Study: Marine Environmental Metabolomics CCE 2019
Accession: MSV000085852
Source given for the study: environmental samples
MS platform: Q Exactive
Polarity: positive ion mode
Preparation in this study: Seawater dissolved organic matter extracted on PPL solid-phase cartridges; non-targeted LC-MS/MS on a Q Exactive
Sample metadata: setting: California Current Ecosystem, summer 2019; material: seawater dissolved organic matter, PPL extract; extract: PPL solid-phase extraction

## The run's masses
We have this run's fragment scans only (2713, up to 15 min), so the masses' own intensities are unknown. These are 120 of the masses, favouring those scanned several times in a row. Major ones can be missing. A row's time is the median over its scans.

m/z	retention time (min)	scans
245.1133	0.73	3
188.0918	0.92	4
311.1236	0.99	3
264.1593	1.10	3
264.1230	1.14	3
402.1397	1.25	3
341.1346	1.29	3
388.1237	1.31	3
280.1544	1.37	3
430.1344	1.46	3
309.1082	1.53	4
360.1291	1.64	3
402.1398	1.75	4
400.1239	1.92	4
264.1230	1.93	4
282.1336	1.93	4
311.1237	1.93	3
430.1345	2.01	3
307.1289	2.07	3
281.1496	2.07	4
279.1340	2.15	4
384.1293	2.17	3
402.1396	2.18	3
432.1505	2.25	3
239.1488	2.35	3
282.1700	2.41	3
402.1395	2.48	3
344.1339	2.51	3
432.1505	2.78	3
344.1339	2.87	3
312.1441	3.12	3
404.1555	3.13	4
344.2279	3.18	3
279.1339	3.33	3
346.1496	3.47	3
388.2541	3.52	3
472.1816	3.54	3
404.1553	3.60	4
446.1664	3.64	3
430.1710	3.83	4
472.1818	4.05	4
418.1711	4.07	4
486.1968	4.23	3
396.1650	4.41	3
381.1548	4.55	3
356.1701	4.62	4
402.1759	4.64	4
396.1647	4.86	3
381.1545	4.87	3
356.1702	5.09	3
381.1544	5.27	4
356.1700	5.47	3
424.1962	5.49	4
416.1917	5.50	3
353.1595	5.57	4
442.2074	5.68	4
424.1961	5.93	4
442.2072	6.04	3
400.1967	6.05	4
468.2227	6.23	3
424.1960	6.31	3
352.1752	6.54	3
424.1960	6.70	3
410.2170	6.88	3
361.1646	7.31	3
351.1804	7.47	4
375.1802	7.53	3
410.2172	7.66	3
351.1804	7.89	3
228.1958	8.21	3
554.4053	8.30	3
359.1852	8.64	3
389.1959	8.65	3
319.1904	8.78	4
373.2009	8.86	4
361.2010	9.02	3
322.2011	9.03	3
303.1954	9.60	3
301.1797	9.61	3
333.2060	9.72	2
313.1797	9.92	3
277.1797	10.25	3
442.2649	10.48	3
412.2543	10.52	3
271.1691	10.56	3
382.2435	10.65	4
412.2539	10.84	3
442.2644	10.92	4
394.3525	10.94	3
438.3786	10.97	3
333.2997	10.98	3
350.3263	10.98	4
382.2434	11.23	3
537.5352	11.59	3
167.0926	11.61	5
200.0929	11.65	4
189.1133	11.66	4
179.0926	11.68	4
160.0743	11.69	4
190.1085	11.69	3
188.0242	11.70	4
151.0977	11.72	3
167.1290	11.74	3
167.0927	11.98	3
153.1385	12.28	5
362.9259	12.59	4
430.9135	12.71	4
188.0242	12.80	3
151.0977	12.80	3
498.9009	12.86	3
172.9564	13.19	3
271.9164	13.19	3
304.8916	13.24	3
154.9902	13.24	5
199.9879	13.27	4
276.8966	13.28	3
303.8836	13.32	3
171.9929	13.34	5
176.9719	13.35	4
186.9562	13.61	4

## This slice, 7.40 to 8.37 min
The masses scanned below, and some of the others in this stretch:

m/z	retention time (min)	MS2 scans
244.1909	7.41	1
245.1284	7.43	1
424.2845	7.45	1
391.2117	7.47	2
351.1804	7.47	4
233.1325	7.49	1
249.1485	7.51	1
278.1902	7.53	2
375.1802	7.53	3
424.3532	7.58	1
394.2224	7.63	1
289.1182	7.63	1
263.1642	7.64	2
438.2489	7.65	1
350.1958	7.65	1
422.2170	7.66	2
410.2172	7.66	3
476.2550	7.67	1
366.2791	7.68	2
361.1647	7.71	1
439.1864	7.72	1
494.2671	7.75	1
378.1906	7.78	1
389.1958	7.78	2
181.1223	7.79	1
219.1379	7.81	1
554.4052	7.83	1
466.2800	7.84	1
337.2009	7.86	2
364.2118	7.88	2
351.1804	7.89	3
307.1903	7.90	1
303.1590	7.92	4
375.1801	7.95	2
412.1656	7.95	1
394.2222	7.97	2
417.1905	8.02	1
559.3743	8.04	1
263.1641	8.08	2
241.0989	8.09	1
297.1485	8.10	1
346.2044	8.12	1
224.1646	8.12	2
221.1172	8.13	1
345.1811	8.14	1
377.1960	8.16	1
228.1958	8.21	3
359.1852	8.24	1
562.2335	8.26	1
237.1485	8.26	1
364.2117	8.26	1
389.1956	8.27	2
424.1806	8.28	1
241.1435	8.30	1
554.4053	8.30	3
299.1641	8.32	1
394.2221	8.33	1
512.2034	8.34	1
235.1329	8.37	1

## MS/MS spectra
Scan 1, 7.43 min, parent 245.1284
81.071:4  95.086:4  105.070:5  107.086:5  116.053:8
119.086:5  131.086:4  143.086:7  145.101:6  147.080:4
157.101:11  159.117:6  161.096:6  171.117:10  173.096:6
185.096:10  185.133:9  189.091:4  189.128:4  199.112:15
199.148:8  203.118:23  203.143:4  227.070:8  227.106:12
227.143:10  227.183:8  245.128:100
Tentative composition C14H17N2O2+.
Peak assignments: 245.128 precursor; 203.118 C12H15N2O+; 189.128 C13H17O+; 189.091 C12H13O2+; 185.096 C13H13O+; 173.096 C12H13O+; 171.117 C13H15+; 159.117 C12H15+; 147.080 C10H11O+; 143.086 C11H11+; 131.086 C10H11+; 119.086 C9H11+; 107.086 C8H11+; 105.070 C8H9+; 95.086 C7H11+; 81.071 C6H9+

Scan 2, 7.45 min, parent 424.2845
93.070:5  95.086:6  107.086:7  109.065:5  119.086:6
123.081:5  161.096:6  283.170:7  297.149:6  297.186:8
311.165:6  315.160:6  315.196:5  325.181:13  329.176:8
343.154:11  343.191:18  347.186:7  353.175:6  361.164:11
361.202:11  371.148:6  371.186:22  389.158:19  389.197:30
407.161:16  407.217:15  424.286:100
Low-mass fragments fit 123.081 C8H11O+, 119.086 C9H11+, 109.065 C7H9O+, 107.086 C8H11+, 95.086 C7H11+, 93.070 C7H9+.

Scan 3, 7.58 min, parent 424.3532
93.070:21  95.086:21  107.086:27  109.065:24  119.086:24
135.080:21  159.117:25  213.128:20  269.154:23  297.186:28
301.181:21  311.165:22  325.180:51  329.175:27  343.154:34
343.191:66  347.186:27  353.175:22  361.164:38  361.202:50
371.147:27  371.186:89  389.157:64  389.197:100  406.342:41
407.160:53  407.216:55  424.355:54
Ion formula C24H46N3O3+; adduct and structure open. This scan alone may not settle the call. Some main peaks are unassigned, so the spectrum may be mixed.

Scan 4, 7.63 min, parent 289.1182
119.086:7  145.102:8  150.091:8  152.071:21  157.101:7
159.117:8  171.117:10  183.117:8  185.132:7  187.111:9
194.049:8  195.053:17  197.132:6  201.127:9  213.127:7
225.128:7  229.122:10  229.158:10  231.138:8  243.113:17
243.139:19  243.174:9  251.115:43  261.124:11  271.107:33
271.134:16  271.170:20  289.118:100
Ion formula C15H17N2O4+; adduct and structure open. This scan alone may not settle the call.

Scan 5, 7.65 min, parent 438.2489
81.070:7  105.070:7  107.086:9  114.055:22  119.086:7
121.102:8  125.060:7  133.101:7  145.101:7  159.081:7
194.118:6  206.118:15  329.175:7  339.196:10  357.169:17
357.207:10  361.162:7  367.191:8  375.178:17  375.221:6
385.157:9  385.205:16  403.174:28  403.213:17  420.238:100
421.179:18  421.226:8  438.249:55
Ion formula C23H36NO7+; adduct and structure open.

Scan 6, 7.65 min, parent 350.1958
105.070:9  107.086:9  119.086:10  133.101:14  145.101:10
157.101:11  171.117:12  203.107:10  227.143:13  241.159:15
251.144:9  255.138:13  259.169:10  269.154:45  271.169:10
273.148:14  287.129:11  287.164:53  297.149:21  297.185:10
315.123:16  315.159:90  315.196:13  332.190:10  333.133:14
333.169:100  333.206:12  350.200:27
C19H28NO5+; most likely C19H24O5 as [M+NH4]+. No structure assigned.

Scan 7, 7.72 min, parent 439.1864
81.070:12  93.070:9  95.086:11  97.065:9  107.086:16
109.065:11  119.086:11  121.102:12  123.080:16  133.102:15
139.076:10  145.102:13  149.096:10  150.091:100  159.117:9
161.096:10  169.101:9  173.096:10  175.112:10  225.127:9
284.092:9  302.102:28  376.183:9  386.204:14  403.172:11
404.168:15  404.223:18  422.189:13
Tentative composition C24H27N2O6+. This scan alone may not settle the call.
Peak assignments: 284.092 C16H14NO4+; 225.127 C16H17O+; 175.112 C12H15O+; 173.096 C12H13O+; 169.101 C13H13+; 161.096 C11H13O+; 159.117 C12H15+; 150.091 C9H12NO+; 149.096 C10H13O+; 139.076 C8H11O2+; 123.080 C8H11O+; 121.102 C9H13+; 119.086 C9H11+; 109.065 C7H9O+; 107.086 C8H11+; 97.065 C6H9O+; 95.086 C7H11+; 93.070 C7H9+; 81.070 C6H9+

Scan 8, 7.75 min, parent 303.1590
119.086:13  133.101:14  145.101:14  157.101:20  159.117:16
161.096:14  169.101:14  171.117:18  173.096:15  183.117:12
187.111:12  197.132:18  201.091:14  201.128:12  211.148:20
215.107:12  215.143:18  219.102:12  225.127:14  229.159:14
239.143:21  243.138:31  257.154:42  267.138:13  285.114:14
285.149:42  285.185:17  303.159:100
Ion formula C18H23O4+; adduct and structure open.
Peak assignments: 303.159 precursor; 285.149 C18H21O3+; 243.138 C16H19O2+; 239.143 C17H19O+; 229.159 C16H21O+; 225.127 C16H17O+; 219.102 C13H15O3+; 215.143 C15H19O+; 215.107 C14H15O2+; 211.148 C16H19+; 201.128 C14H17O+; 197.132 C15H17+; 183.117 C14H15+; 173.096 C12H13O+; 171.117 C13H15+; 169.101 C13H13+; 161.096 C11H13O+; 159.117 C12H15+; 119.086 C9H11+

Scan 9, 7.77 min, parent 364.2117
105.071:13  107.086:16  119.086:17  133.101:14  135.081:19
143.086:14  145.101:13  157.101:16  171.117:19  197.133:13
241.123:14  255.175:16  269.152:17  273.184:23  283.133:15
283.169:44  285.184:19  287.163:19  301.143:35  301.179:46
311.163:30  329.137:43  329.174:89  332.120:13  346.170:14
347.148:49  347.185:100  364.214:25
Ion formula C20H30NO5+; adduct and structure open. Another ion of the same compound would help confirm this.

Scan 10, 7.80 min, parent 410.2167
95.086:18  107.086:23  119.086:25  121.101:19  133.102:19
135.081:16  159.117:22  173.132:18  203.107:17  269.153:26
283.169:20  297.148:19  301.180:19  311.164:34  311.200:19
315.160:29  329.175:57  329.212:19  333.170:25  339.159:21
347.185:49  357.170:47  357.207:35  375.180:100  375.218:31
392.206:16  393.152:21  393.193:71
C21H32NO7+; most likely C21H28O7 as [M+NH4]+. No structure assigned.
Peak assignments: 393.193 C21H29O7+; 357.170 C21H25O5+; 339.159 C21H23O4+; 315.160 C19H23O4+; 301.180 C19H25O3+; 283.169 C19H23O2+; 203.107 C13H15O2+; 173.132 C13H17+; 159.117 C12H15+; 135.081 C9H11O+; 121.101 C9H13+; 119.086 C9H11+; 107.086 C8H11+; 95.086 C7H11+

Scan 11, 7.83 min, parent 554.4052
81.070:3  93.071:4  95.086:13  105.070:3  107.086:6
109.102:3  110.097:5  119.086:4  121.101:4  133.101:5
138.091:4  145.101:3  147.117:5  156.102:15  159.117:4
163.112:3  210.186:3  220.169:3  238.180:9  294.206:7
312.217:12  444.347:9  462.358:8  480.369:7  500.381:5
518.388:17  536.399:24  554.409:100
C31H56NO7+; most likely C31H55NO7 as [M+H]+. No structure assigned.
Peak assignments: 554.409 precursor; 518.388 C31H52NO5+; 480.369 C28H50NO5+; 462.358 C28H48NO4+; 238.180 C14H24NO2+; 210.186 C13H24NO+; 163.112 C11H15O+; 159.117 C12H15+; 156.102 C8H14NO2+; 147.117 C11H15+; 138.091 C8H12NO+; 121.101 C9H13+; 119.086 C9H11+; 110.097 C7H12N+; 109.102 C8H13+; 107.086 C8H11+; 105.070 C8H9+; 95.086 C7H11+; 93.071 C7H9+; 81.070 C6H9+

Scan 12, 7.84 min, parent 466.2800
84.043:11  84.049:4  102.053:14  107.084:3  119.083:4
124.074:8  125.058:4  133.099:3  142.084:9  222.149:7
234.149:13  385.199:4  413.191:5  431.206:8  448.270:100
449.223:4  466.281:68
Tentative composition C25H40NO7+. This scan alone may not settle the call.
Peak assignments: 466.281 precursor; 448.270 C25H38NO6+; 234.149 C14H20NO2+; 222.149 C13H20NO2+

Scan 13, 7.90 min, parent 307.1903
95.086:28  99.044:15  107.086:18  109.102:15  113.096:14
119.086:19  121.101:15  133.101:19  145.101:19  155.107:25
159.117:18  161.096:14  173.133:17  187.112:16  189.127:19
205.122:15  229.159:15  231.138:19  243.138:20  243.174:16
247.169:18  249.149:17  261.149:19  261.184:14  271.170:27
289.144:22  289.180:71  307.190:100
Ion formula C18H27O4+; adduct and structure open.
Peak assignments: 307.190 precursor; 271.170 C18H23O2+; 261.149 C16H21O3+; 249.149 C15H21O3+; 243.174 C17H23O+; 231.138 C15H19O2+; 229.159 C16H21O+; 205.122 C13H17O2+; 189.127 C13H17O+; 187.112 C13H15O+; 173.133 C13H17+; 161.096 C11H13O+; 159.117 C12H15+; 155.107 C9H15O2+; 121.101 C9H13+; 119.086 C9H11+; 113.096 C7H13O+; 109.102 C8H13+; 107.086 C8H11+; 99.044 C5H7O2+; 95.086 C7H11+

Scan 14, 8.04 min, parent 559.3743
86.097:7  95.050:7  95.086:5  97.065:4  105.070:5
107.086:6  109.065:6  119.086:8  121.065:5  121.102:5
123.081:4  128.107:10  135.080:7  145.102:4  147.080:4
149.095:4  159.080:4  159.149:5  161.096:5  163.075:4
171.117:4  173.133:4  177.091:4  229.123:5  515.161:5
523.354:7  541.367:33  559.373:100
Tentative composition C32H51N2O6+. This scan alone may not settle the call.
Peak assignments: 559.373 precursor; 541.367 C32H49N2O5+; 523.354 C32H47N2O4+; 229.123 C15H17O2+; 177.091 C11H13O2+; 173.133 C13H17+; 171.117 C13H15+; 163.075 C10H11O2+; 161.096 C11H13O+; 159.149 C8H19N2O+; 159.080 C11H11O+; 147.080 C10H11O+; 135.080 C9H11O+; 128.107 C7H14NO+; 123.081 C8H11O+; 121.102 C9H13+; 121.065 C8H9O+; 119.086 C9H11+; 109.065 C7H9O+; 107.086 C8H11+; 105.070 C8H9+; 97.065 C6H9O+; 95.086 C7H11+; 95.050 C6H7O+; 86.097 C5H12N+

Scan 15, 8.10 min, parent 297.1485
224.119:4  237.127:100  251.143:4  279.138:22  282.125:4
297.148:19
C19H21O3+; most likely C19H20O3 as [M+H]+. No structure assigned.
Peak assignments: 297.148 precursor; 237.127 C17H17O+

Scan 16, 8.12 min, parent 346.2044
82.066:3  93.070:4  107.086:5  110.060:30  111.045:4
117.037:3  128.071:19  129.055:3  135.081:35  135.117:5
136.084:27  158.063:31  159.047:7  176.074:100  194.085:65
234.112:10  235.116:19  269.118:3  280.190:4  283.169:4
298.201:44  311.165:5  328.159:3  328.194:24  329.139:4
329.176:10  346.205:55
Tentative composition C17H32NO4S+. This scan alone may not settle the call.
Peak assignments: 346.205 precursor; 298.201 C16H28NO4+; 235.116 C14H19OS+; 194.085 C7H16NO3S+; 176.074 C7H14NO2S+; 159.047 C7H11O2S+; 158.063 C7H12NOS+; 135.117 C10H15+; 135.081 C9H11O+; 128.071 C6H10NO2+; 110.060 C6H8NO+; 107.086 C8H11+

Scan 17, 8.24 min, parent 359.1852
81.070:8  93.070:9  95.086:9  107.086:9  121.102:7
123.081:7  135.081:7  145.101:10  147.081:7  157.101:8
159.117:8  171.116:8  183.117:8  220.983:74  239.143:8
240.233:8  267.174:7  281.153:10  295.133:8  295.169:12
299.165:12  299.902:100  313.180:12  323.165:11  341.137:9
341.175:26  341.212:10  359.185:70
Ion formula C21H27O5+; adduct and structure open. This scan alone may not settle the call. Some main peaks are unassigned, so the spectrum may be mixed.

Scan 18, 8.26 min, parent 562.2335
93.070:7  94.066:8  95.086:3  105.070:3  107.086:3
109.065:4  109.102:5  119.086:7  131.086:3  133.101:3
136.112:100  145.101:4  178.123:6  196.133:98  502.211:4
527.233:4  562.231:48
Formula candidates: C21H40NO16+ 0.82; C34H32N3O5+ 0.14. If C21H40NO16+: assigned ions: 196.133 C11H18NO2+, 178.123 C11H16NO+, 136.112 C9H14N+, 119.086 C9H11+, 109.102 C8H13+, 94.066 C6H8N+, 93.070 C7H9+.

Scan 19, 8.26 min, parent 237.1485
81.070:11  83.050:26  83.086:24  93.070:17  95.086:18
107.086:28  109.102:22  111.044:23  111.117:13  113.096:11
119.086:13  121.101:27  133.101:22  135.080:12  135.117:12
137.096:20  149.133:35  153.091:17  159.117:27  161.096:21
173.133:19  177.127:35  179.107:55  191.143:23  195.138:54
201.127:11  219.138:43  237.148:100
C14H21O3+; most likely C14H20O3 as [M+H]+. No structure assigned.
Peak assignments: 237.148 precursor; 219.138 C14H19O2+; 195.138 C12H19O2+; 191.143 C13H19O+; 179.107 C11H15O2+; 177.127 C12H17O+; 173.133 C13H17+; 161.096 C11H13O+; 159.117 C12H15+; 153.091 C9H13O2+; 149.133 C11H17+; 137.096 C9H13O+; 135.117 C10H15+; 135.080 C9H11O+; 121.101 C9H13+; 119.086 C9H11+; 113.096 C7H13O+; 111.117 C8H15+; 111.044 C6H7O2+; 109.102 C8H13+; 107.086 C8H11+; 95.086 C7H11+; 93.070 C7H9+; 83.086 C6H11+; 83.050 C5H7O+; 81.070 C6H9+

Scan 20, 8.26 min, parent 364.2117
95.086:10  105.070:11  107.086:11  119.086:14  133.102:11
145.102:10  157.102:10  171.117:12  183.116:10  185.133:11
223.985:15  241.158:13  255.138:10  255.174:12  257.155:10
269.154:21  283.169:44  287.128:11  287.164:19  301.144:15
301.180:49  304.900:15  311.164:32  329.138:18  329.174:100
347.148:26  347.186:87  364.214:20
C20H30NO5+; most likely C20H26O5 as [M+NH4]+. No structure assigned.
Peak assignments: 364.214 precursor; 347.186 C20H27O5+; 311.164 C20H23O3+; 301.180 C19H25O3+; 301.144 C18H21O4+; 287.164 C18H23O3+; 269.154 C18H21O2+; 257.155 C17H21O2+; 255.138 C17H19O2+; 185.133 C14H17+; 171.117 C13H15+; 119.086 C9H11+; 107.086 C8H11+; 105.070 C8H9+; 95.086 C7H11+

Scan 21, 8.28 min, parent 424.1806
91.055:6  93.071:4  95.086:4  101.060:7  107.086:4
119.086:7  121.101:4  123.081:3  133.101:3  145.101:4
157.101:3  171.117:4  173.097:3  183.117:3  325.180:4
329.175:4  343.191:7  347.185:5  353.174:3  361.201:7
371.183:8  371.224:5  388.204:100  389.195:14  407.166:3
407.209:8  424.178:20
Low-mass fragments fit 119.086 C9H11+, 101.060 C5H9O2+, 91.055 C7H7+.

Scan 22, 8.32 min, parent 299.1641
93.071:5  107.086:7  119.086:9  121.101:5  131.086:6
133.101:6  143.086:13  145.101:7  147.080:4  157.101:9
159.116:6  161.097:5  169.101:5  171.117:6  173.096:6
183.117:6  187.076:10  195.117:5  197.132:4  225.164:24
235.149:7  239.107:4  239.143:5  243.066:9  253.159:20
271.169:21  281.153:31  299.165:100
Ion formula C19H23O3+; adduct and structure open.
Peak assignments: 299.165 precursor; 271.169 C18H23O2+; 253.159 C18H21O+; 239.143 C17H19O+; 239.107 C16H15O2+; 235.149 C18H19+; 225.164 C17H21+; 197.132 C15H17+; 195.117 C15H15+; 187.076 C12H11O2+; 183.117 C14H15+; 173.096 C12H13O+; 171.117 C13H15+; 169.101 C13H13+; 161.097 C11H13O+; 159.116 C12H15+; 147.080 C10H11O+; 143.086 C11H11+; 131.086 C10H11+; 121.101 C9H13+; 119.086 C9H11+; 107.086 C8H11+; 93.071 C7H9+

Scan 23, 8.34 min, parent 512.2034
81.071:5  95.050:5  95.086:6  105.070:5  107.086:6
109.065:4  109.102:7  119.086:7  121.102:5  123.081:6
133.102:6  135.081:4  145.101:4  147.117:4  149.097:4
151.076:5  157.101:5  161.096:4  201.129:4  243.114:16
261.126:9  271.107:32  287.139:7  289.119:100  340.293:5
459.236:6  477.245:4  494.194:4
Low-mass fragments fit 123.081 C8H11O+, 121.102 C9H13+, 119.086 C9H11+, 109.102 C8H13+, 107.086 C8H11+, 95.086 C7H11+, 95.050 C6H7O+, 81.071 C6H9+.

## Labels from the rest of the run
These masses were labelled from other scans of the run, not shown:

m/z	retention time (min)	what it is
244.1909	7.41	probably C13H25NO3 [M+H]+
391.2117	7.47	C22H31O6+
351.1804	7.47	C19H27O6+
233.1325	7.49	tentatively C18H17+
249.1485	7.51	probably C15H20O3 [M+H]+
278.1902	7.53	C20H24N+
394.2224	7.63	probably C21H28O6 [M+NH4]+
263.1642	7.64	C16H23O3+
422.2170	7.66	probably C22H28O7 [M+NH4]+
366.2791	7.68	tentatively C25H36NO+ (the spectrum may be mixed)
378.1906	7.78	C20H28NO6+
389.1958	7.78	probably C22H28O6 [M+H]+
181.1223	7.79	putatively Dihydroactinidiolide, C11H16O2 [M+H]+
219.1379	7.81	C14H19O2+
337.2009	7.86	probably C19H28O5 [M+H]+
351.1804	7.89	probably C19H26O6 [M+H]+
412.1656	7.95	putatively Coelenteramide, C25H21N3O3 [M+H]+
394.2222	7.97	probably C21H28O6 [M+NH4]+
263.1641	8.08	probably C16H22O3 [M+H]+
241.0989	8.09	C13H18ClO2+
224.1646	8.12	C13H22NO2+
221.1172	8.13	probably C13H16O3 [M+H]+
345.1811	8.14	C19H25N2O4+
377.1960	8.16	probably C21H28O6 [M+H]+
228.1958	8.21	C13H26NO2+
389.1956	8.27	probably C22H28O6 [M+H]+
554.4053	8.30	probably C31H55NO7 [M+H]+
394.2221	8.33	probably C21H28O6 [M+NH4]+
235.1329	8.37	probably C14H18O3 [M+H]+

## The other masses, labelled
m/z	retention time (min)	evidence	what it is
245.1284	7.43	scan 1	tentatively C14H17N2O2+
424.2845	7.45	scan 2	unknown
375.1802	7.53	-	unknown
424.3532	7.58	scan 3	probably C24H46N3O3+ (the spectrum may be mixed)
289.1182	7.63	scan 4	probably C15H17N2O4+
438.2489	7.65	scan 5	probably C23H36NO7+
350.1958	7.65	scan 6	probably C19H24O5 [M+NH4]+
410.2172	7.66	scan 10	probably C21H28O7 [M+NH4]+
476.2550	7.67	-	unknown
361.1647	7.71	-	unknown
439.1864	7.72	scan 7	tentatively C24H27N2O6+
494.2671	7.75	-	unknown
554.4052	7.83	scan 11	probably C31H55NO7 [M+H]+
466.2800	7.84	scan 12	tentatively C25H40NO7+
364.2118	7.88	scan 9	probably C20H30NO5+
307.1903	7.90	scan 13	C18H27O4+
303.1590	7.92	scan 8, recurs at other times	C18H23O4+ (perhaps background, or a peak's tail)
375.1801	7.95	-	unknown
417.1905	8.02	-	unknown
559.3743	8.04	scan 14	tentatively C32H51N2O6+
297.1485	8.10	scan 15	probably C19H20O3 [M+H]+
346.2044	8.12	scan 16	tentatively C17H32NO4S+
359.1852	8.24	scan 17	probably C21H27O5+ (the spectrum may be mixed)
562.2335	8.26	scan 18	unknown
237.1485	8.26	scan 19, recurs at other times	probably C14H20O3 [M+H]+ (perhaps background, or a peak's tail)
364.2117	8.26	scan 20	probably C20H26O5 [M+NH4]+
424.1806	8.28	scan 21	unknown
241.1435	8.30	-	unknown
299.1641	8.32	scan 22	C19H23O3+
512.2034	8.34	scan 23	unknown